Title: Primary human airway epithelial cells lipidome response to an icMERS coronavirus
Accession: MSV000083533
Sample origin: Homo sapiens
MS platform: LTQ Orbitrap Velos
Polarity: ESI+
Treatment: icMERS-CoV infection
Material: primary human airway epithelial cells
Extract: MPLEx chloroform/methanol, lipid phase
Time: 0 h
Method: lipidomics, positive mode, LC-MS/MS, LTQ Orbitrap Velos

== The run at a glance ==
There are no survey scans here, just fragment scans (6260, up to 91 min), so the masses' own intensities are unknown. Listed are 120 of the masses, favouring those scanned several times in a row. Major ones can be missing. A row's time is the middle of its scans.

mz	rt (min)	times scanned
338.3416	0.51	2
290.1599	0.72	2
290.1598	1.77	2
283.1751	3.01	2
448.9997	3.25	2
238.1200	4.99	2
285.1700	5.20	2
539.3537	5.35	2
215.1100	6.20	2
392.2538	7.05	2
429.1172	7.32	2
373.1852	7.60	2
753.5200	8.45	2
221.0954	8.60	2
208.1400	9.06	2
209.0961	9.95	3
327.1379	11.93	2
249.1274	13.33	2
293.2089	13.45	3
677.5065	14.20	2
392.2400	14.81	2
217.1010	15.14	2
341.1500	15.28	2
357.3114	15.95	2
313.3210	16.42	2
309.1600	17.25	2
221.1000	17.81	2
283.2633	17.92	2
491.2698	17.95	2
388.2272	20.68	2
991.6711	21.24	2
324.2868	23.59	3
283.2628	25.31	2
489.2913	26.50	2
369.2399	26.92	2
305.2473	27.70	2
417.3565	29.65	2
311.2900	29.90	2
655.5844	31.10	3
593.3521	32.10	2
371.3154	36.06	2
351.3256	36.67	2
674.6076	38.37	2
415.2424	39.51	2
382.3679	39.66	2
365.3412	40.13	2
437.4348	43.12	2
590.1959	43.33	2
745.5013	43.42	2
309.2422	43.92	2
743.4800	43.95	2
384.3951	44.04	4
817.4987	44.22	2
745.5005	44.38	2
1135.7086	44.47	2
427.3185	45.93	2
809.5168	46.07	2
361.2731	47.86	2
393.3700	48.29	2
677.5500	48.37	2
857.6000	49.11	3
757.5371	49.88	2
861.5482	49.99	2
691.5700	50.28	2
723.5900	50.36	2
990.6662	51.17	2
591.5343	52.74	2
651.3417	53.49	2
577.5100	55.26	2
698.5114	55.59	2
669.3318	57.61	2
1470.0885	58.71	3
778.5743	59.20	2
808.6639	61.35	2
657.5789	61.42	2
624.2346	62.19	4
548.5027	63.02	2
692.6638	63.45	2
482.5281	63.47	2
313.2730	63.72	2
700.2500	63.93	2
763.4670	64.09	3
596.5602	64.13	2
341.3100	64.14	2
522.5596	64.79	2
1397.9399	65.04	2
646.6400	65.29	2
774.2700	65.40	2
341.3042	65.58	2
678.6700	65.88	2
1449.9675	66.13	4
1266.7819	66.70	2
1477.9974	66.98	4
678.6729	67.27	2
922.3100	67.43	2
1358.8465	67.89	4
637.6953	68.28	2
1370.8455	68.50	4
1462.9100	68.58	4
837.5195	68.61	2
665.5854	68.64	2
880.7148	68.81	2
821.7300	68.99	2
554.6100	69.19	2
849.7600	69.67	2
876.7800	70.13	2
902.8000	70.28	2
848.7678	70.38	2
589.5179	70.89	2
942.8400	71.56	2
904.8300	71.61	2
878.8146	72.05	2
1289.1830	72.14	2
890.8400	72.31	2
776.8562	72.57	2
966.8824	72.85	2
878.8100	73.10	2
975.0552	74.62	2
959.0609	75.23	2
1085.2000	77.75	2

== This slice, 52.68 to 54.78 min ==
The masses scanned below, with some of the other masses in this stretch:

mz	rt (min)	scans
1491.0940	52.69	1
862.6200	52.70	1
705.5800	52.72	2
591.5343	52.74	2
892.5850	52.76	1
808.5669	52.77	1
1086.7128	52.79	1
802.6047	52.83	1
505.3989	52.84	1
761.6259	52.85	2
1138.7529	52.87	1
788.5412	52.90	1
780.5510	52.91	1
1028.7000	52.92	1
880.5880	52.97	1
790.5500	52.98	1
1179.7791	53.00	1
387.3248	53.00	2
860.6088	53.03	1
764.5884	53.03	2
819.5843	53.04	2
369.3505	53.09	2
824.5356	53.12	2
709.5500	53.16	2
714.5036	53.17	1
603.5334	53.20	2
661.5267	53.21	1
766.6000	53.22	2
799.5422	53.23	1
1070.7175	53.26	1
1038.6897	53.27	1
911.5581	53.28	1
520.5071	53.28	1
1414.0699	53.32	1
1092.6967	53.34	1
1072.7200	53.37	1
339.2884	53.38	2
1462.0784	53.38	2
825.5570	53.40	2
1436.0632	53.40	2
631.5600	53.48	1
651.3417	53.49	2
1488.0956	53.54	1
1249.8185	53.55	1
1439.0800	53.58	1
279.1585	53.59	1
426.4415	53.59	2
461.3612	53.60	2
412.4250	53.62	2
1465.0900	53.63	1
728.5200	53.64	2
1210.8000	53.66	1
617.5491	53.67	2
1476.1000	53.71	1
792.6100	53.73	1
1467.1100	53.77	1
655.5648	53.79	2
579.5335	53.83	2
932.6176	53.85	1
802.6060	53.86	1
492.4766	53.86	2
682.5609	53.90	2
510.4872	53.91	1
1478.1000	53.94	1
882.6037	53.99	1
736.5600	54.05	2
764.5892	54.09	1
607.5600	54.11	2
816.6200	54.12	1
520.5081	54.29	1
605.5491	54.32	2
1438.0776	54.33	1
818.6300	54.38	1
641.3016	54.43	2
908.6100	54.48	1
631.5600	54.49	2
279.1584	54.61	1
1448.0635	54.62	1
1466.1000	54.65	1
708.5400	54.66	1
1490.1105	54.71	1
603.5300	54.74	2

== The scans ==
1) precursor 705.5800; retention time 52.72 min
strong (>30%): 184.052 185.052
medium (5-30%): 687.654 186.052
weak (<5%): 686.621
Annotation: Best ion formula, uncertain: C40H82O7P+. This scan alone may not settle the call.

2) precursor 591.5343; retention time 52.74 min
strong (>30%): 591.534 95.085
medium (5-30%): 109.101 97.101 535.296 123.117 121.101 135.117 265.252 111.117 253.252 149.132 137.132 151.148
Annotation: Likely formula C38H72O5 ([M+H-H2O]+, ion C38H71O4+). Likely class: Glycerolipids.
Peak formulas, by exact mass: 591.534 = C38H71O4+ (precursor); 265.252 = C18H33O+; 253.252 = C17H33O+; 151.148 = C11H19+; 149.132 = C11H17+; 137.132 = C10H17+; 135.117 = C10H15+; 123.117 = C9H15+; 121.101 = C9H13+; 111.117 = C8H15+; 109.101 = C8H13+; 97.101 = C7H13+; 95.085 = C7H11+

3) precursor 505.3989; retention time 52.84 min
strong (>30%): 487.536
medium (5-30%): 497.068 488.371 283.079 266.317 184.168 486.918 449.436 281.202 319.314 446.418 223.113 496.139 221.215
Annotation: Best ion formula, uncertain: C30H53N2O4+. Some main peaks are unassigned, so the spectrum may be mixed.

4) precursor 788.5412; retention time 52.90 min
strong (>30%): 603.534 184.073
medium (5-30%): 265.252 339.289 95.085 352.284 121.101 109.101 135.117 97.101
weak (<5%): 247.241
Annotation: Fragments are those of a phosphatidylserine. Mass fits PS 36:2, C42H78NO10P, as [M+H]+.
Peak formulas, by exact mass: 603.534 = C39H71O4+; 352.284 = C21H38NO3+; 339.289 = C21H39O3+; 265.252 = C18H33O+; 135.117 = C10H15+; 121.101 = C9H13+; 109.101 = C8H13+; 97.101 = C7H13+; 95.085 = C7H11+

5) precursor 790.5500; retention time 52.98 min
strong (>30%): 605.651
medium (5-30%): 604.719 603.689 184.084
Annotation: Best ion formula, uncertain: C42H79NO10P+. The selected precursor is its M+2 isotope peak.

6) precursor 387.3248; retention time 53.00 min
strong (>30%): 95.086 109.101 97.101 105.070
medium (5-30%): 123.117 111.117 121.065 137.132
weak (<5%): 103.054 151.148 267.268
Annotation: The ion is C26H43O2+.
Peak formulas, by exact mass: 151.148 = C11H19+; 137.132 = C10H17+; 123.117 = C9H15+; 121.065 = C8H9O+; 111.117 = C8H15+; 109.101 = C8H13+; 105.070 = C8H9+; 103.054 = C8H7+; 97.101 = C7H13+; 95.086 = C7H11+
Candidates for C26H42O2 [M+H]+, with the chance of each: 2-phenylethenyl octadecanoate, CCCCCCCCCCCCCCCCCC(=O)OC=Cc1ccccc1 0.31; 1-Phenyl-1,3-eicosanedione, CCCCCCCCCCCCCCCCCC(=O)CC(=O)c1ccccc1 0.13; (4-ethenylphenyl) octadecanoate, C=Cc1ccc(OC(=O)CCCCCCCCCCCCCCCCC)cc1 0.07; not listed 0.49

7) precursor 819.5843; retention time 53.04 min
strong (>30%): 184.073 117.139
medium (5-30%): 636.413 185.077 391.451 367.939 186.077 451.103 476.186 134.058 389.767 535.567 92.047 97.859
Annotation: Tentatively the lipid PS 37:2 (C43H80NO10P, [M+NH4]+).
Peak formulas, by exact mass: 184.073 = C5H15NO4P+; 117.139 = C6H17N2+

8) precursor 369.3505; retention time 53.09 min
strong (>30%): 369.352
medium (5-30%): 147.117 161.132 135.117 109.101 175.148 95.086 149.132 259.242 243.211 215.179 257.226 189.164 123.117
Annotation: The ion is C27H45+.
Peak formulas, by exact mass: 369.352 = C27H45+ (precursor); 259.242 = C19H31+; 257.226 = C19H29+; 243.211 = C18H27+; 215.179 = C16H23+; 189.164 = C14H21+; 175.148 = C13H19+; 161.132 = C12H17+; 149.132 = C11H17+; 147.117 = C11H15+; 135.117 = C10H15+; 123.117 = C9H15+; 109.101 = C8H13+; 95.086 = C7H11+

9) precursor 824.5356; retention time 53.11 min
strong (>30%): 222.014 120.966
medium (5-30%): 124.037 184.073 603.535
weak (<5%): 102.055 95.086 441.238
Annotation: Comes out with scan 7, and together they fit one molecule, C43H80NO10P, as [M+NH4]+ there and [M+Na]+ here. So this ion is probably C43H80NNaO10P+.
Peak formulas, by exact mass: 222.014 = C4H10NNaO6P+; 124.037 = C4H7NNaO2+; 102.055 = C4H8NO2+; 95.086 = C7H11+
Candidates for C43H80NO10P [M+Na]+, with the chance of each: CCCCCCCCC=CCCCCCCCC(=O)OCC(COP(=O)(O)OCC(N)C(=O)OC)OC(=O)CCCCCCCC=CCCCCCCCC 0.25; CCCCCCCCC=CCCCCCCCC(=O)OCC(COP(=O)(O)OCCNCC(=O)O)OC(=O)CCCCCCCC=CCCCCCCCC (in silico) 0.05; not listed 0.70

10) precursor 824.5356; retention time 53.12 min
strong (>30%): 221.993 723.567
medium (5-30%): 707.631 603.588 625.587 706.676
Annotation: Comes out with scan 7, and together they fit one molecule, C43H80NO10P, as [M+NH4]+ there and [M+Na]+ here. That would make the ion C43H80NNaO10P+.
Peak formulas, by exact mass: 625.587 = C41H78NaO2+; 221.993 = C7H6NNaO4P+
Candidates for C43H80NO10P [M+Na]+, with the chance of each: CCCCCCCCC=CCCCCCCCC(=O)OCC(COP(=O)(O)OCC(N)C(=O)OC)OC(=O)CCCCCCCC=CCCCCCCCC 0.21; CCCCCCCCC=CCCCCCCCC(=O)OCC(COP(=O)(O)OCCNCC(=O)O)OC(=O)CCCCCCCC=CCCCCCCCC (in silico) 0.04; not listed 0.75

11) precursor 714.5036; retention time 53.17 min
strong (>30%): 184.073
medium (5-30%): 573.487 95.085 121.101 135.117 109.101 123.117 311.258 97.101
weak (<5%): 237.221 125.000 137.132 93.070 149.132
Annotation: The ion is C39H73NO8P+.
Peak formulas, by exact mass: 573.487 = C37H65O4+; 311.258 = C19H35O3+; 237.221 = C16H29O+; 184.073 = C5H15NO4P+; 149.132 = C11H17+; 137.132 = C10H17+; 135.117 = C10H15+; 125.000 = C2H6O4P+; 123.117 = C9H15+; 121.101 = C9H13+; 109.101 = C8H13+; 97.101 = C7H13+; 95.085 = C7H11+; 93.070 = C7H9+

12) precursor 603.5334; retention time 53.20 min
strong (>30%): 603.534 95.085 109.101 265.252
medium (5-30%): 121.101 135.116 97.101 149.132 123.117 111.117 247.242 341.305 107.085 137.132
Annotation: Likely formula C39H72O5 ([M+H-H2O]+, ion C39H71O4+). Likely class: Glycerolipids.
Peak formulas, by exact mass: 603.534 = C39H71O4+ (precursor); 341.305 = C21H41O3+; 265.252 = C18H33O+; 247.242 = C18H31+; 149.132 = C11H17+; 137.132 = C10H17+; 135.116 = C10H15+; 123.117 = C9H15+; 121.101 = C9H13+; 111.117 = C8H15+; 109.101 = C8H13+; 107.085 = C8H11+; 97.101 = C7H13+; 95.085 = C7H11+

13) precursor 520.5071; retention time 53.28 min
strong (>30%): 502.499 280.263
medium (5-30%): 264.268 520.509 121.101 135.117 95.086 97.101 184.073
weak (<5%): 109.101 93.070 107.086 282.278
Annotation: The ion is C34H66NO2+. Likely class: Sphingolipids.
Peak formulas, by exact mass: 520.509 = C34H66NO2+ (precursor); 502.499 = C34H64NO+ (loss of H2O); 280.263 = C18H34NO+; 264.268 = C18H34N+; 135.117 = C10H15+; 121.101 = C9H13+; 109.101 = C8H13+; 107.086 = C8H11+; 97.101 = C7H13+; 95.086 = C7H11+; 93.070 = C7H9+

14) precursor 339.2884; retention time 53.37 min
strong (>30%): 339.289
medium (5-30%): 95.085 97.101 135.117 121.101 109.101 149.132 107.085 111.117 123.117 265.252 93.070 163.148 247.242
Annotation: The ion is C21H39O3+.
Peak formulas, by exact mass: 339.289 = C21H39O3+ (precursor); 265.252 = C18H33O+ (loss of C3H6O2); 247.242 = C18H31+ (loss of C3H8O3); 163.148 = C12H19+; 149.132 = C11H17+; 135.117 = C10H15+; 123.117 = C9H15+; 121.101 = C9H13+; 111.117 = C8H15+; 109.101 = C8H13+; 107.085 = C8H11+; 97.101 = C7H13+; 95.085 = C7H11+; 93.070 = C7H9+

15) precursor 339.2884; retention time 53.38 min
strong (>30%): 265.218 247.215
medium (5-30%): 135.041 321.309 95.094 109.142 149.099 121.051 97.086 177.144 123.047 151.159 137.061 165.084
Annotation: The ion is C21H39O3+. This scan alone may not settle the call. Some main peaks are unassigned, so the spectrum may be mixed.

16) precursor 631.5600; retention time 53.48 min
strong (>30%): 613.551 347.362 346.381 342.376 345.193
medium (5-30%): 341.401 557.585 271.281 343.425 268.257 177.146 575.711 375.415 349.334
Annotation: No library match. No formula scored well. Precursor loses H2O to 613.551.

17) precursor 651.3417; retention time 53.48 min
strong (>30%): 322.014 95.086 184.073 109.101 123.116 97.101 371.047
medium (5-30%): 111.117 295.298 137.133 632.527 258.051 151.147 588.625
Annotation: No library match. No formula scored well. By mass alone: 137.133 C10H17+, 123.116 C9H15+, 111.117 C8H15+, 109.101 C8H13+, 97.101 C7H13+, 95.086 C7H11+.

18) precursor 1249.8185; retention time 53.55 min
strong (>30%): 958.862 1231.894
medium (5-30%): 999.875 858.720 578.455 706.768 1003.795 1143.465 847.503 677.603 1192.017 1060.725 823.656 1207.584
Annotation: Tentatively the lipid CL 55:0 (C64H124O17P2, [M+Na]+).

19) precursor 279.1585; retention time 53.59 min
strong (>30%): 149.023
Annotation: Likely formula C16H22O4 ([M+H]+, ion C16H23O4+).
Peak formulas, by exact mass: 149.023 = C8H5O3+

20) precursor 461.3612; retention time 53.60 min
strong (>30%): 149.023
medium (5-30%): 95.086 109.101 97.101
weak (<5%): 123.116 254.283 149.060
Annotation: The ion is C29H49O4+.
Peak formulas, by exact mass: 149.023 = C8H5O3+; 123.116 = C9H15+; 109.101 = C8H13+; 97.101 = C7H13+; 95.086 = C7H11+

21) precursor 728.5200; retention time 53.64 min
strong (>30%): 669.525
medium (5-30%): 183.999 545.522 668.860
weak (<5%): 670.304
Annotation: Best ion formula, uncertain: C38H76NNaO8P+. This scan alone may not settle the call.

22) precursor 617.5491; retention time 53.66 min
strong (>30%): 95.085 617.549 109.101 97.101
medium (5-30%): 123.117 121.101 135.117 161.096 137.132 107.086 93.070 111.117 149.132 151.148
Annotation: The ion is C40H73O4+.
Peak formulas, by exact mass: 617.549 = C40H73O4+ (precursor); 161.096 = C11H13O+; 151.148 = C11H19+; 149.132 = C11H17+; 137.132 = C10H17+; 135.117 = C10H15+; 123.117 = C9H15+; 121.101 = C9H13+; 111.117 = C8H15+; 109.101 = C8H13+; 107.086 = C8H11+; 97.101 = C7H13+; 95.085 = C7H11+; 93.070 = C7H9+

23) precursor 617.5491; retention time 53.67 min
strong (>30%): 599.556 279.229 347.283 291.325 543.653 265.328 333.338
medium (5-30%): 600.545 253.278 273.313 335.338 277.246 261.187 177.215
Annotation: Best ion formula, uncertain: C40H73O4+. Some main peaks are unassigned, so the spectrum may be mixed.

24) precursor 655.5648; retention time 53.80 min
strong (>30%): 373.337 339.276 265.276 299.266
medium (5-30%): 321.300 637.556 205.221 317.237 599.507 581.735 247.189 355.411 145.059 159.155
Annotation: Best ion formula, uncertain: C43H75O4+. This scan alone may not settle the call. Some main peaks are unassigned, so the spectrum may be mixed.

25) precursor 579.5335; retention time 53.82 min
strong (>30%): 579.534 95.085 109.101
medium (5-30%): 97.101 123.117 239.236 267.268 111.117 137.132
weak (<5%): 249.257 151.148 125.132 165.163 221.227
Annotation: Best ion formula, uncertain: C37H71O4+.
Peak formulas, by exact mass: 579.534 = C37H71O4+ (precursor); 267.268 = C18H35O+; 249.257 = C18H33+; 239.236 = C16H31O+; 221.227 = C16H29+; 165.163 = C12H21+; 151.148 = C11H19+; 137.132 = C10H17+; 125.132 = C9H17+; 123.117 = C9H15+; 111.117 = C8H15+; 109.101 = C8H13+; 97.101 = C7H13+; 95.085 = C7H11+

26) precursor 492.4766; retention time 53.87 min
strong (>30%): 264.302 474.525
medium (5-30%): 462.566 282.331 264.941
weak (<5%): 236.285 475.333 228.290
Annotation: The ion is C32H62NO2+. This scan alone may not settle the call. Some main peaks are unassigned, so the spectrum may be mixed.

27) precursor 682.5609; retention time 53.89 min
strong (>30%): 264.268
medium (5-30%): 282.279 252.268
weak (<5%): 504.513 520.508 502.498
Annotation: Likely the lipid HexCer 34:1;O2 (C40H77NO8, [M+H-H2O]+).
Peak formulas, by exact mass: 520.508 = C34H66NO2+; 504.513 = C34H66NO+; 282.279 = C18H36NO+; 264.268 = C18H34N+; 252.268 = C17H34N+

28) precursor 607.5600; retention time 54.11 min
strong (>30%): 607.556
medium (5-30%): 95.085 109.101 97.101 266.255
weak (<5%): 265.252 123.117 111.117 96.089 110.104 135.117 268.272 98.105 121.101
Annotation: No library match. No formula scored well. By mass alone: 135.117 C10H15+, 123.117 C9H15+, 121.101 C9H13+, 111.117 C8H15+, 109.101 C8H13+, 97.101 C7H13+, 95.085 C7H11+.

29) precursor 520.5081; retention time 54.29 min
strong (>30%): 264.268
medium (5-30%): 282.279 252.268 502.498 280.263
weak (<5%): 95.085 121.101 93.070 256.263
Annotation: [M+H-H2O]+ of Cer 18:1;O2/16:0, C34H67NO3 (rule-based lipid annotation).
Peak formulas, by exact mass: 502.498 = C34H64NO+ (loss of H2O); 282.279 = C18H36NO+; 280.263 = C18H34NO+; 264.268 = C18H34N+; 252.268 = C17H34N+; 95.085 = C7H11+

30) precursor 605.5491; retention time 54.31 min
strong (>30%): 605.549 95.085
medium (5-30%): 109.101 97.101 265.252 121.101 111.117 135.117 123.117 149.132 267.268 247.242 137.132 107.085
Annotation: Likely formula C39H74O5 ([M+H-H2O]+, ion C39H73O4+). Likely class: Glycerolipids.
Peak formulas, by exact mass: 605.549 = C39H73O4+ (precursor); 267.268 = C18H35O+; 265.252 = C18H33O+; 247.242 = C18H31+; 149.132 = C11H17+; 137.132 = C10H17+; 135.117 = C10H15+; 123.117 = C9H15+; 121.101 = C9H13+; 111.117 = C8H15+; 109.101 = C8H13+; 107.085 = C8H11+; 97.101 = C7H13+; 95.085 = C7H11+

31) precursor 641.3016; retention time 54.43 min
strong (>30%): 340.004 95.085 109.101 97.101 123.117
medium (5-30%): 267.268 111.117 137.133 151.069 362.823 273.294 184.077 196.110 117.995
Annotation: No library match. No formula scored well. By mass alone: 137.133 C10H17+, 123.117 C9H15+, 111.117 C8H15+, 109.101 C8H13+, 97.101 C7H13+, 95.085 C7H11+.

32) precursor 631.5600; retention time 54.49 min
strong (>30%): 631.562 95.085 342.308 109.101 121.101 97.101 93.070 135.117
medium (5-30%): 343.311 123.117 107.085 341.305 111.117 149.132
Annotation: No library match. No formula scored well. By mass alone: 149.132 C11H17+, 135.117 C10H15+, 123.117 C9H15+, 121.101 C9H13+, 111.117 C8H15+, 109.101 C8H13+, 107.085 C8H11+, 97.101 C7H13+, 95.085 C7H11+, 93.070 C7H9+.

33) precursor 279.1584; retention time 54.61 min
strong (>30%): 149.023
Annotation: Likely formula C16H22O4 ([M+H]+, ion C16H23O4+). Likely class: Benzene and substituted derivatives.
Peak formulas, by exact mass: 149.023 = C8H5O3+

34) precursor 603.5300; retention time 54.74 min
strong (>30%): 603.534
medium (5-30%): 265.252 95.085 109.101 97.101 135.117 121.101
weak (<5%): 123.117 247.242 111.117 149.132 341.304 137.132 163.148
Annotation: Likely formula C39H72O5 ([M+H-H2O]+, ion C39H71O4+). Likely class: Glycerolipids.
Peak formulas, by exact mass: 603.534 = C39H71O4+ (precursor); 341.304 = C21H41O3+; 265.252 = C18H33O+; 247.242 = C18H31+; 163.148 = C12H19+; 149.132 = C11H17+; 137.132 = C10H17+; 135.117 = C10H15+; 123.117 = C9H15+; 121.101 = C9H13+; 111.117 = C8H15+; 109.101 = C8H13+; 97.101 = C7H13+; 95.085 = C7H11+

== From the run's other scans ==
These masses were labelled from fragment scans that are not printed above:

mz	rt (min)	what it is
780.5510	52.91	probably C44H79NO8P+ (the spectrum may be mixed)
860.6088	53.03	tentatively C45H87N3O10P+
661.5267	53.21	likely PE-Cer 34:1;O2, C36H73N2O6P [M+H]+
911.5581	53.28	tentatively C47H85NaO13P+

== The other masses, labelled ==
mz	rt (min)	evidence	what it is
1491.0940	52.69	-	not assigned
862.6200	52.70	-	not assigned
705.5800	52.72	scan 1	tentatively C40H82O7P+
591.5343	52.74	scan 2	probably C38H72O5 [M+H-H2O]+
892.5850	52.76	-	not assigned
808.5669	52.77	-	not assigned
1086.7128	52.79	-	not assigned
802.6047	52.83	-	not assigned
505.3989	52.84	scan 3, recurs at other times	tentatively C30H53N2O4+ (the spectrum may be mixed) (perhaps background, or a peak's tail)
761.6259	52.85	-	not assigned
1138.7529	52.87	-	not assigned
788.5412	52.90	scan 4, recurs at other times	PS 36:2, C42H78NO10P [M+H]+ (perhaps background, or a peak's tail)
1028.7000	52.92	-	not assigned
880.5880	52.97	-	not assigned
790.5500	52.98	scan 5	perhaps an isotope peak of C42H79NO10P+
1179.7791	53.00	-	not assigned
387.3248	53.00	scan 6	C26H43O2+
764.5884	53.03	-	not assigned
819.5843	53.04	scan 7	tentatively PS 37:2, C43H80NO10P [M+NH4]+
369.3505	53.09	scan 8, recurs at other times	C27H45+ (perhaps background, or a peak's tail)
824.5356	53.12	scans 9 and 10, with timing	probably [M+Na]+ of the molecule that gives 819.5843 (tentatively PS 37:2)
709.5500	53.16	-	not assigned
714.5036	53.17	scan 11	C39H73NO8P+
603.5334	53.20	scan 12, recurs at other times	probably C39H72O5 [M+H-H2O]+ (perhaps background, or a peak's tail)
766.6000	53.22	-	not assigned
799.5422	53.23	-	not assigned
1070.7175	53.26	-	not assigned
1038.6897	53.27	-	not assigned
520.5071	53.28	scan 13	C34H66NO2+
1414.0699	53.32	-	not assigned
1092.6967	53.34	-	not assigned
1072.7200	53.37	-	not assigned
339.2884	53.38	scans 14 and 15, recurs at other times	C21H39O3+ (perhaps background, or a peak's tail)
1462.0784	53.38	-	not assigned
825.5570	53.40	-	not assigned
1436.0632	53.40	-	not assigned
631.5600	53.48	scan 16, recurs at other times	not assigned (perhaps background, or a peak's tail)
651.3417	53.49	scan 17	not assigned
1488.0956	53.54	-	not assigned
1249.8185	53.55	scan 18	tentatively CL 55:0, C64H124O17P2 [M+Na]+
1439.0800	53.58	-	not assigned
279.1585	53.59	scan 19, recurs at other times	probably C16H22O4 [M+H]+ (perhaps background, or a peak's tail)
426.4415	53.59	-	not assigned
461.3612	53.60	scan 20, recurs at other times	C29H49O4+ (perhaps background, or a peak's tail)
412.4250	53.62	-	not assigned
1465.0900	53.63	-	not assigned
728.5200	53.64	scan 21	tentatively C38H76NNaO8P+
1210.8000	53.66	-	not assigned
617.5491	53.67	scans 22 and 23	C40H73O4+
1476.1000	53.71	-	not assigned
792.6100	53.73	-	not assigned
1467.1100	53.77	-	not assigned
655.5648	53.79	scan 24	tentatively C43H75O4+ (the spectrum may be mixed)
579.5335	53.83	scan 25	tentatively C37H71O4+
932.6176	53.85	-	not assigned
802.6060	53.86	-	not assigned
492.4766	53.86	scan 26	probably C32H62NO2+ (the spectrum may be mixed)
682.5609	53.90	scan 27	likely HexCer 34:1;O2, C40H77NO8 [M+H-H2O]+
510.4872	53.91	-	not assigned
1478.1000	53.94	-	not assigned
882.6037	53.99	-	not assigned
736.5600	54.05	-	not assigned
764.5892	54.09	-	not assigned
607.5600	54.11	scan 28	not assigned
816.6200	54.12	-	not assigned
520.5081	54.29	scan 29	Cer 18:1;O2/16:0, C34H67NO3 [M+H-H2O]+
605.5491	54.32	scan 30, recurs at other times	probably C39H74O5 [M+H-H2O]+ (perhaps background, or a peak's tail)
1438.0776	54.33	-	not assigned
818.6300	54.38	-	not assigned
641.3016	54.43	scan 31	not assigned
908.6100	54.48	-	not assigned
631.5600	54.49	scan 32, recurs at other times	not assigned (perhaps background, or a peak's tail)
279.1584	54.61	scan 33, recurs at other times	probably C16H22O4 [M+H]+ (perhaps background, or a peak's tail)
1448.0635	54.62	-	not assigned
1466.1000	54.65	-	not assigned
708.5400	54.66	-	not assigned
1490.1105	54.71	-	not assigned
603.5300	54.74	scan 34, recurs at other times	probably C39H72O5 [M+H-H2O]+ (perhaps background, or a peak's tail)

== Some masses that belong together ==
- At 53.04 min, 2 masses probably come from one molecule, tentatively PS 37:2 (C43H80NO10P): 819.5843 [M+NH4]+ and 824.5356 [M+Na]+.